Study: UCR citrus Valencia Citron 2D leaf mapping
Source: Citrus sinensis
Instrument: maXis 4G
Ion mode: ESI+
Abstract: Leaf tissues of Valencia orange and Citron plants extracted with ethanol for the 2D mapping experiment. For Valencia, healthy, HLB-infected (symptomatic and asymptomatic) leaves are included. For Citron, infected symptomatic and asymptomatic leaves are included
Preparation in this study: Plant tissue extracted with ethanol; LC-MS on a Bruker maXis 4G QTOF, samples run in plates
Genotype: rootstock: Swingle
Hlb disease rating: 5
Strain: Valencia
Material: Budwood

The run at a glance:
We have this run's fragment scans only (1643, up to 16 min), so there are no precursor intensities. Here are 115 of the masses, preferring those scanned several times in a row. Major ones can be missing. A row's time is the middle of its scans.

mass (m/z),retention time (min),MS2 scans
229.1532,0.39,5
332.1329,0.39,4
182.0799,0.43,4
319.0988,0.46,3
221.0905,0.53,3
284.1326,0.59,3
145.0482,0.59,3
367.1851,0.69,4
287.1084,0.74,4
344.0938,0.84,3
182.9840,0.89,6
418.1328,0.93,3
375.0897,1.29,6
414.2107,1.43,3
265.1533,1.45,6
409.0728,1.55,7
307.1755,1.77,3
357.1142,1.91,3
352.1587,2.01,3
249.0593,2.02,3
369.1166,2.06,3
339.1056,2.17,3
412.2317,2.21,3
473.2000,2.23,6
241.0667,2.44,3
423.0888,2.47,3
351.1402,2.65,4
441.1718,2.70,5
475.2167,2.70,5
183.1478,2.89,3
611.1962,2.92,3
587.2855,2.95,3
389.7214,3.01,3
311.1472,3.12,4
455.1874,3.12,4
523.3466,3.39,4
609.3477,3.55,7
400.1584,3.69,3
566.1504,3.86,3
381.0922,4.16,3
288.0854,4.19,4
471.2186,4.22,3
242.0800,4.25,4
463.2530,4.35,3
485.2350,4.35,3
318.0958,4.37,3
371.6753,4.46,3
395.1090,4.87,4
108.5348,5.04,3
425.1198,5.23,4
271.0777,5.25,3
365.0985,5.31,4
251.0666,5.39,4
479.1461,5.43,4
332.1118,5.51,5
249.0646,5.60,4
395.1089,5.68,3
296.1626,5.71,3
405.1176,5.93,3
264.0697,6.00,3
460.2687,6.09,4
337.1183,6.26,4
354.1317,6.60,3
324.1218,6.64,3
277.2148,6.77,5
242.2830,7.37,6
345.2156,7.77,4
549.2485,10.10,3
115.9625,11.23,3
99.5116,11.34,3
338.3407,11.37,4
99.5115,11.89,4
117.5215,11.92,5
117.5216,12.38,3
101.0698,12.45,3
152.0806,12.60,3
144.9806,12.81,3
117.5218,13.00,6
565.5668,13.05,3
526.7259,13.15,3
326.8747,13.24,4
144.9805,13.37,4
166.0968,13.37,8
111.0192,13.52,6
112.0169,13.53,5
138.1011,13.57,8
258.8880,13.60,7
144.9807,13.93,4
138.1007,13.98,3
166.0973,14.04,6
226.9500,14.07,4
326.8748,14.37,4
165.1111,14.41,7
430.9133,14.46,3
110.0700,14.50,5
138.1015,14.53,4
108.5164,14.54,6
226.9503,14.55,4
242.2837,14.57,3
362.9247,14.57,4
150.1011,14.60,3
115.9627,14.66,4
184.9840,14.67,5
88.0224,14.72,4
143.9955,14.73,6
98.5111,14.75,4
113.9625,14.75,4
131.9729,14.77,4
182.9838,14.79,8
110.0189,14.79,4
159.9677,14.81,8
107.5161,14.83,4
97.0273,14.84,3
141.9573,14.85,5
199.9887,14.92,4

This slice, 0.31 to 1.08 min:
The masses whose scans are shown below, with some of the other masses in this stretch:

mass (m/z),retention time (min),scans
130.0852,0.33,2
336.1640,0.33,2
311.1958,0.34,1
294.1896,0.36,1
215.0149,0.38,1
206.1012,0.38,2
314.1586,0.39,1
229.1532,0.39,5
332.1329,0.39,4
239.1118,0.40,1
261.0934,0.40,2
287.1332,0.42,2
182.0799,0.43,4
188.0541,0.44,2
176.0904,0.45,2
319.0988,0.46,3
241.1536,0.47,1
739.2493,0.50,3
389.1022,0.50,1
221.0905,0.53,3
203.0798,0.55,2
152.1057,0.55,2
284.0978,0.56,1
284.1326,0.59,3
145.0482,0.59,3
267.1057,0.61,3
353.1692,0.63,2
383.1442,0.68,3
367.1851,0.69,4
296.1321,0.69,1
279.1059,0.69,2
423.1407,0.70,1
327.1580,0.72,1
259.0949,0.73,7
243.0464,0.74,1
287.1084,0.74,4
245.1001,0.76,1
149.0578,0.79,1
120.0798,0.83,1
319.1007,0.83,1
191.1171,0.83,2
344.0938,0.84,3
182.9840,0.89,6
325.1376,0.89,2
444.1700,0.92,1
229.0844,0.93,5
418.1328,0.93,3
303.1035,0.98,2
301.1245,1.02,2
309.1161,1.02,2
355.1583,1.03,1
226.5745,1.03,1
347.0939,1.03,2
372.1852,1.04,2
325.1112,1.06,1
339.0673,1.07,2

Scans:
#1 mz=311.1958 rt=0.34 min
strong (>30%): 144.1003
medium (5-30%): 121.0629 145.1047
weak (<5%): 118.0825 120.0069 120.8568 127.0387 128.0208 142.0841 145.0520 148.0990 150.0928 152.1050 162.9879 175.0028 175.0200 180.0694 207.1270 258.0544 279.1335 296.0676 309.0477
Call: Tentative formulas, best first: C16H27N2O4+ 0.27. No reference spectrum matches.

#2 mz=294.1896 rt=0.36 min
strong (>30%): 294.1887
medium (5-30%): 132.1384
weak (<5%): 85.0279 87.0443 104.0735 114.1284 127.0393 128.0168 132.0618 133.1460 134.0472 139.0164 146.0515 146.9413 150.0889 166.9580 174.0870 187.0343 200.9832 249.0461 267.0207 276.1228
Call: Mass differences fit C6H10O5 to 132.1384. Low-mass fragments fit 132.1384 C7H18NO+, 114.1284 C7H16N+. Tentative formulas, best first: C13H28NO6+ 0.36. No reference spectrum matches.

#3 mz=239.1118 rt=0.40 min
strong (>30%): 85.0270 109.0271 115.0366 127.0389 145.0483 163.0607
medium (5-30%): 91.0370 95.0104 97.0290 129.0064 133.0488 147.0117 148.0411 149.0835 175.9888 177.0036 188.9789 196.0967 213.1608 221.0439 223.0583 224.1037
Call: Peaks explained: 163.0607 C6H11O5+, 145.0483 C6H9O4+, 85.0270 C4H5O2+. Best ion formula, uncertain: C9H19O7+. Estimated probability 0.60.
Possible structures for C9H18O7 [M+H]+ (probability): 2-Hydroxypropyl beta-D-glucopyranoside, CC(O)COC1OC(CO)C(O)C(O)C1O, p=0.18; 2-(hydroxymethyl)-6-(1-hydroxypropoxy)oxane-3,4,5-triol, CCC(O)OC1OC(CO)C(O)C(O)C1O, p=0.14; 2-(hydroxymethyl)-6-(2-methoxyethoxy)oxane-3,4,5-triol, COCCOC1OC(CO)C(O)C(O)C1O, p=0.06; COCOC1C(OC)OC(CO)C(O)C1O, p=0.03; none of these, p=0.59

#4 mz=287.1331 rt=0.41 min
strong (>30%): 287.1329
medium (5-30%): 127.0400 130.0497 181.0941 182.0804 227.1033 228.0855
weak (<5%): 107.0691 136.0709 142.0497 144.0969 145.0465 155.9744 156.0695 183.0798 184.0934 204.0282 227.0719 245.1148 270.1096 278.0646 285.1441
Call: Ion C11H19N4O5+, likely [M+H]+ of C11H18N4O5; structure open. Estimated probability 0.86. Class: Carboxylic acids and derivatives. This scan alone may not settle the call.
Possible structures for C11H18N4O5 [M+H]+ (probability): NC(N)=NCCCC(C(=O)O)N1C(=O)CCC1C(=O)O, p=0.07; NC(N)=NCCCC(C(=O)O)N1CC(C(=O)O)CC1=O, p=0.06; none of these, p=0.87

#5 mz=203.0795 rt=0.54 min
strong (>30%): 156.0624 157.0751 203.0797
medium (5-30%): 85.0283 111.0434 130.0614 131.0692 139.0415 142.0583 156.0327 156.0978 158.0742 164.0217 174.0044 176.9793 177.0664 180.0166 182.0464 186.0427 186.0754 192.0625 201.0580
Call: Mass differences fit CH2O2 to 157.0751. Best ion formula, uncertain: C11H11N2O2+. This scan alone may not settle the call.

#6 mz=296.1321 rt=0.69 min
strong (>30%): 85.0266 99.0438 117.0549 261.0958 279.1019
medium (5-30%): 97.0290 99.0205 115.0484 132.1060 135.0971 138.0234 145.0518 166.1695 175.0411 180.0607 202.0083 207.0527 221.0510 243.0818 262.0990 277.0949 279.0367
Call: Mass differences fit H2O + NH3 to 261.0958. Best ion formula, uncertain: C11H22NO8+. This ion alone may not settle the call. Estimated probability 0.88.

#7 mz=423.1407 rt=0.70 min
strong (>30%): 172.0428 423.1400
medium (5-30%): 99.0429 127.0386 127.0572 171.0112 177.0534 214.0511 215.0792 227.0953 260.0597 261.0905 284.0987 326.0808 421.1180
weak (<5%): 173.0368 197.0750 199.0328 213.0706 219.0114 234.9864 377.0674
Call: Mass differences fit C6H10O5 to 261.0905. Tentative formulas, best first: C19H23N2O9+ 0.08. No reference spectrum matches.

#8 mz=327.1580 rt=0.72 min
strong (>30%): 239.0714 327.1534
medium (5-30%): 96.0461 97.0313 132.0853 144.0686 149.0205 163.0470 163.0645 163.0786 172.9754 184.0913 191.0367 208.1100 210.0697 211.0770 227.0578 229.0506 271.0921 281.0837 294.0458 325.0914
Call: Mass differences fit C4H8 to 271.0921. Best ion formula, uncertain: C20H23O4+. This scan alone may not settle the call.

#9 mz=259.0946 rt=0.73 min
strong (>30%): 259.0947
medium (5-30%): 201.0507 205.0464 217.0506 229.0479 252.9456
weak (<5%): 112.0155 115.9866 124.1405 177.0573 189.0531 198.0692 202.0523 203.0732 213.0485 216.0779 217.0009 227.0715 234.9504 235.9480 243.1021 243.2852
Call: Assigned product ions: 229.0479 C13H9O4+, 205.0464 C11H9O4+, 189.0531 C11H9O3+. Ion C15H15O4+, likely [M+H]+ of C15H14O4; structure open.

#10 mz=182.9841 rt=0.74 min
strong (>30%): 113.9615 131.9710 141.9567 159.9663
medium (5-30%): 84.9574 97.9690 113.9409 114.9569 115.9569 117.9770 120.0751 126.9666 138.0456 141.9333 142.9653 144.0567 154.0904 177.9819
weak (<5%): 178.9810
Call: Reads as inorganic or metal-containing ion. Estimated probability 0.80.

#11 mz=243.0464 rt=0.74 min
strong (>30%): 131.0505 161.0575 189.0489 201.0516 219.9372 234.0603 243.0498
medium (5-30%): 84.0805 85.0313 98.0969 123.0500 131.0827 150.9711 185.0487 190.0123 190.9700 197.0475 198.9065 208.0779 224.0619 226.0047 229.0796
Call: Formula: undetermined. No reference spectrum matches.

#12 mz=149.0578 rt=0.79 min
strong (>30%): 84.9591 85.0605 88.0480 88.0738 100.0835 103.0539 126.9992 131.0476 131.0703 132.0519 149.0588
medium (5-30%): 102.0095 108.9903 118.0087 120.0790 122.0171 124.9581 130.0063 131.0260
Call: Mass differences fit H2O to 131.0476. Low-mass fragments fit 88.0738 C4H10NO+. Formula: undetermined. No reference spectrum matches.

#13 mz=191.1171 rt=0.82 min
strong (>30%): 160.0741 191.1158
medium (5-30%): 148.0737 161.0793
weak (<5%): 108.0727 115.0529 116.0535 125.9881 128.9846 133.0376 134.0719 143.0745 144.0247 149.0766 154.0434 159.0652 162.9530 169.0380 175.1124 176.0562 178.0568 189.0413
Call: Mass differences fit CH5N to 160.0741. Ion C11H15N2O+, likely [M+H]+ of C11H14N2O; structure open. Estimated probability 0.93. Class: Indoles and derivatives. This scan alone may not settle the call.
Possible structures for C11H14N2O [M+H]+ (probability): N-Methylserotonin, CNCCc1c[nH]c2ccc(O)cc12, p=0.22; Norpsilocin, CNCCc1c[nH]c2cccc(O)c12, p=0.06; alline, CN1CCC2(O)c3ccccc3NC12, p=0.04; none of these, p=0.68

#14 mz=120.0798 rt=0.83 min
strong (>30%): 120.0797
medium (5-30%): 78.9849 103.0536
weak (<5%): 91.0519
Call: Mass differences fit NH3 to 103.0536. Best ion formula, uncertain: C8H10N+. This scan alone may not settle the call. Estimated probability 0.82.

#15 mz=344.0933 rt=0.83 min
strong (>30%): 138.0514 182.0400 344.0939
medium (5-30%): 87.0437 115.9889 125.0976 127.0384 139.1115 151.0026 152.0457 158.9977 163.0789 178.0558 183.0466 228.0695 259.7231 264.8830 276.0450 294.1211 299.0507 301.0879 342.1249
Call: Mass differences fit HNCO to 301.0879, C6H10O5 to 182.0400. Low-mass fragments fit 87.0437 C4H7O2+. Formula: undetermined. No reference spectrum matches.

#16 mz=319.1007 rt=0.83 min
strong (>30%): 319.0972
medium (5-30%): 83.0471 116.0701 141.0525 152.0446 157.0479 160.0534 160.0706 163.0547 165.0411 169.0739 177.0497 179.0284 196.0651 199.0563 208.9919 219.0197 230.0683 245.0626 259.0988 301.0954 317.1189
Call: Mass differences fit C6H10O5 to 157.0479. Low-mass fragments fit 116.0701 C5H10NO2+. Formula: undetermined. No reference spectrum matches.

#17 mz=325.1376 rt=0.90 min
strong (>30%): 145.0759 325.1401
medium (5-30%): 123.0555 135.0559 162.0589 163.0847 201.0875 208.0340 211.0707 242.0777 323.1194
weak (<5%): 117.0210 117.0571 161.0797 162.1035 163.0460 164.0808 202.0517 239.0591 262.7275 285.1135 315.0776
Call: Mass differences fit C6H10O5 to 163.0847, C6H12O6 to 145.0759. Ion C15H21N2O6+, likely [M+H]+ of C15H20N2O6; structure open. This scan alone may not settle the call. Estimated probability 0.87.
Possible structures for C15H20N2O6 [M+H]+ (probability): Cc1ccc2nc(COC3OC(CO)C(O)C(O)C3O)[nH]c2c1 (in silico), p=0.11; none of these, p=0.89

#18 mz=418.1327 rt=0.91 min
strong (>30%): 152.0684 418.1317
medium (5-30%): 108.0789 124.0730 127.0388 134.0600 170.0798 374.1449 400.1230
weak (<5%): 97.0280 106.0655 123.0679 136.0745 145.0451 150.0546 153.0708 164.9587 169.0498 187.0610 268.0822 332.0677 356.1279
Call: Mass differences fit H2O to 400.1230, CO2 to 374.1449. Fragment formulas: 374.1449 C16H24NO9+, 170.0798 C8H12NO3+, 152.0684 C8H10NO2+, 108.0789 C7H10N+. [M+H]+ of C17H23NO11; probably Cc1ncc(COC2OC(COC(=O)CC(=O)O)C(O)C(O)C2O)c(CO)c1O or a near isomer. Estimated probability 0.71.

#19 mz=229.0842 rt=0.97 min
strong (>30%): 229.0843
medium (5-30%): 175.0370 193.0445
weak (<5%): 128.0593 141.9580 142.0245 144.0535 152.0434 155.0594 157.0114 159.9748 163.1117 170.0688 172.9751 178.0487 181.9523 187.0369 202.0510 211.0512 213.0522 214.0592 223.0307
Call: Mass differences fit C3H6 to 187.0369. Composition C14H13O3+; not identified further. This scan alone may not settle the call.

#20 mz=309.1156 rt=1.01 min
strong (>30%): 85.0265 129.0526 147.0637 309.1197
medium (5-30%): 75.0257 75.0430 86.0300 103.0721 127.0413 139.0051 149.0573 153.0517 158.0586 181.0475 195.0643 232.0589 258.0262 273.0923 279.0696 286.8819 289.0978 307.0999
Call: Mass differences fit 2 H2O to 273.0923, C6H10O5 to 147.0637, C6H12O6 to 129.0526. Best ion formula, uncertain: C12H21O9+. Estimated probability 0.69.
Possible structures (probability): Neohesperidose, CC1OC(OC2C(O)OC(CO)C(O)C2O)C(O)C(O)C1O as [M+H-H2O]+, p=0.24; OCC1OC(OC2C3COC2C(O)CO3)C(O)C(O)C1O as [M+H]+, p=0.07; OCC1OC(C2C3COC(O3)C(O)C2O)C(O)C(O)C1O as [M+H]+, p=0.04; none of these, p=0.65

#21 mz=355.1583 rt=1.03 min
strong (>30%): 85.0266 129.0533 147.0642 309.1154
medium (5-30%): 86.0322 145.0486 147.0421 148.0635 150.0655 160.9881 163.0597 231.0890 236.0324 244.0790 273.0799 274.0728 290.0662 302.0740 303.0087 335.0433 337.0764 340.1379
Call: Mass differences fit C2H6O to 309.1154. Assigned product ions: 309.1154 C12H21O9+, 147.0642 C6H11O4+, 129.0533 C6H9O3+, 85.0266 C4H5O2+. Best ion formula, uncertain: C14H27O10+. Estimated probability 0.57.
Possible structures for C14H26O10 [M+H]+ (probability): Ethyl rutinoside, CCOC1OC(COC2OC(C)C(O)C(O)C2O)C(O)C(O)C1O, p=0.32; CCOC1OC(CO)C(O)CC1OC1OC(CO)C(O)C(O)C1O, p=0.03; CCOC1CC(O)C(OC2C(CO)OC(O)C(O)C2O)OC1CO, p=0.03; none of these, p=0.62

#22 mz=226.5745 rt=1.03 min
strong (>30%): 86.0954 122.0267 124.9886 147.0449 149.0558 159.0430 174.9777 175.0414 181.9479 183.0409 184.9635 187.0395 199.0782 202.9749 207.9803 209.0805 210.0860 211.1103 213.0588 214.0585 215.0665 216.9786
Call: Formula: undetermined. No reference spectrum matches.

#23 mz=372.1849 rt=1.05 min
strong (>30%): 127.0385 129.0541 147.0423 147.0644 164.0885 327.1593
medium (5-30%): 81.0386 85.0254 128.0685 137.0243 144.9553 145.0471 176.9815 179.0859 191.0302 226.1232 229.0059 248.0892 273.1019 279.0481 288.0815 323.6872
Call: Mass differences fit CH3NO to 327.1593. Ion C14H30NO10+, likely [M+NH4]+ of C14H26O10; structure open. Estimated probability 0.90. Class: Organooxygen compounds. This scan alone may not settle the call.
Possible structures for C14H26O10 [M+NH4]+ (probability): Ethyl rutinoside, CCOC1OC(COC2OC(C)C(O)C(O)C2O)C(O)C(O)C1O, p=0.12; CCOC1OC(CO)C(O)C(O)C1OC1OC(C)C(O)C(O)C1O (in silico), p=0.05; none of these, p=0.83

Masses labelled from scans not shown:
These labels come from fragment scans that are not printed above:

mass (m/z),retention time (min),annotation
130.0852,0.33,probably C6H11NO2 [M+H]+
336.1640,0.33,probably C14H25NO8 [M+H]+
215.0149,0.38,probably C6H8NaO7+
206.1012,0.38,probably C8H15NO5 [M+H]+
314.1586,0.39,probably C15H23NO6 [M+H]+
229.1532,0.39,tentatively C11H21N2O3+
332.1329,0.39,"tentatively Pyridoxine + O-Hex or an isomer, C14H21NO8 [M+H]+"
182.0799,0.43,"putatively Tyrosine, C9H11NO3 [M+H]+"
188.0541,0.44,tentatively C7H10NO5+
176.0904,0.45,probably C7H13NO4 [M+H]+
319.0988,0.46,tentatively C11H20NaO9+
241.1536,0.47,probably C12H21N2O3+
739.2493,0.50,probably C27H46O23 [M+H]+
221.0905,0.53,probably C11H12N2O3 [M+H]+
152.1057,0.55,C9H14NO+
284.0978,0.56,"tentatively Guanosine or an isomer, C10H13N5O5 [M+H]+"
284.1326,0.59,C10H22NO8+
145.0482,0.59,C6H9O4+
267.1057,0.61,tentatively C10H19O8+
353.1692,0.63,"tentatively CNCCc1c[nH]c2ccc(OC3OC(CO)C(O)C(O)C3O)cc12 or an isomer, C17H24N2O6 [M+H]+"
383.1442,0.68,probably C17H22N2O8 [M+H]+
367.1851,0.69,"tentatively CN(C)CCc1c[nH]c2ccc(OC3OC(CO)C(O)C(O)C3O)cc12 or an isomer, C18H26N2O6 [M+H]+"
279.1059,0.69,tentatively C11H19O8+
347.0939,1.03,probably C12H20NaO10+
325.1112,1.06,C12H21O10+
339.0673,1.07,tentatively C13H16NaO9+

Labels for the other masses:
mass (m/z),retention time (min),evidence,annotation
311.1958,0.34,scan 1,unknown
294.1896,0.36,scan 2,unknown
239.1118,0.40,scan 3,tentatively C9H19O7+
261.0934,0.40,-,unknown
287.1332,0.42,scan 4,probably C11H18N4O5 [M+H]+
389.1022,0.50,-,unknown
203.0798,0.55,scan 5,tentatively C11H11N2O2+
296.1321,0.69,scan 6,tentatively C11H22NO8+
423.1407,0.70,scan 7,unknown
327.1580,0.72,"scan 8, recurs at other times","tentatively C20H23O4+ (perhaps background, or a peak's tail)"
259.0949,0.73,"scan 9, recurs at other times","probably C15H14O4 [M+H]+ (perhaps background, or a peak's tail)"
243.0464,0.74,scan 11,unknown
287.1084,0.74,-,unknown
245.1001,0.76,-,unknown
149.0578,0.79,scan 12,unknown
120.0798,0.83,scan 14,tentatively C8H10N+
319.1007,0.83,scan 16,unknown
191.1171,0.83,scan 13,probably C11H14N2O [M+H]+
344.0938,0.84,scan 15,unknown
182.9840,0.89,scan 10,probably an inorganic or metal-containing ion
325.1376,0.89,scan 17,probably C15H20N2O6 [M+H]+
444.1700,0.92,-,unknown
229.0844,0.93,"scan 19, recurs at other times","probably C14H13O3+ (perhaps background, or a peak's tail)"
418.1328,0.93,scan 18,"likely Cc1ncc(COC2OC(COC(=O)CC(=O)O)C(O)C(O)C2O)c(CO)c1O or an isomer, C17H23NO11 [M+H]+"
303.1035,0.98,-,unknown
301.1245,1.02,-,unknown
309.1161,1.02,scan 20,tentatively C12H21O9+
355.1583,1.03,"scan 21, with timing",probably [M+H]+ of the molecule that gives 372.1852 (C14H26O10)
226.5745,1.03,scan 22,unknown
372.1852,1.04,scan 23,probably C14H26O10 [M+NH4]+

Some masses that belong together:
- At 1.04 min, 2 masses probably come from one molecule, C14H26O10: 372.1852 [M+NH4]+ and 355.1583 [M+H]+.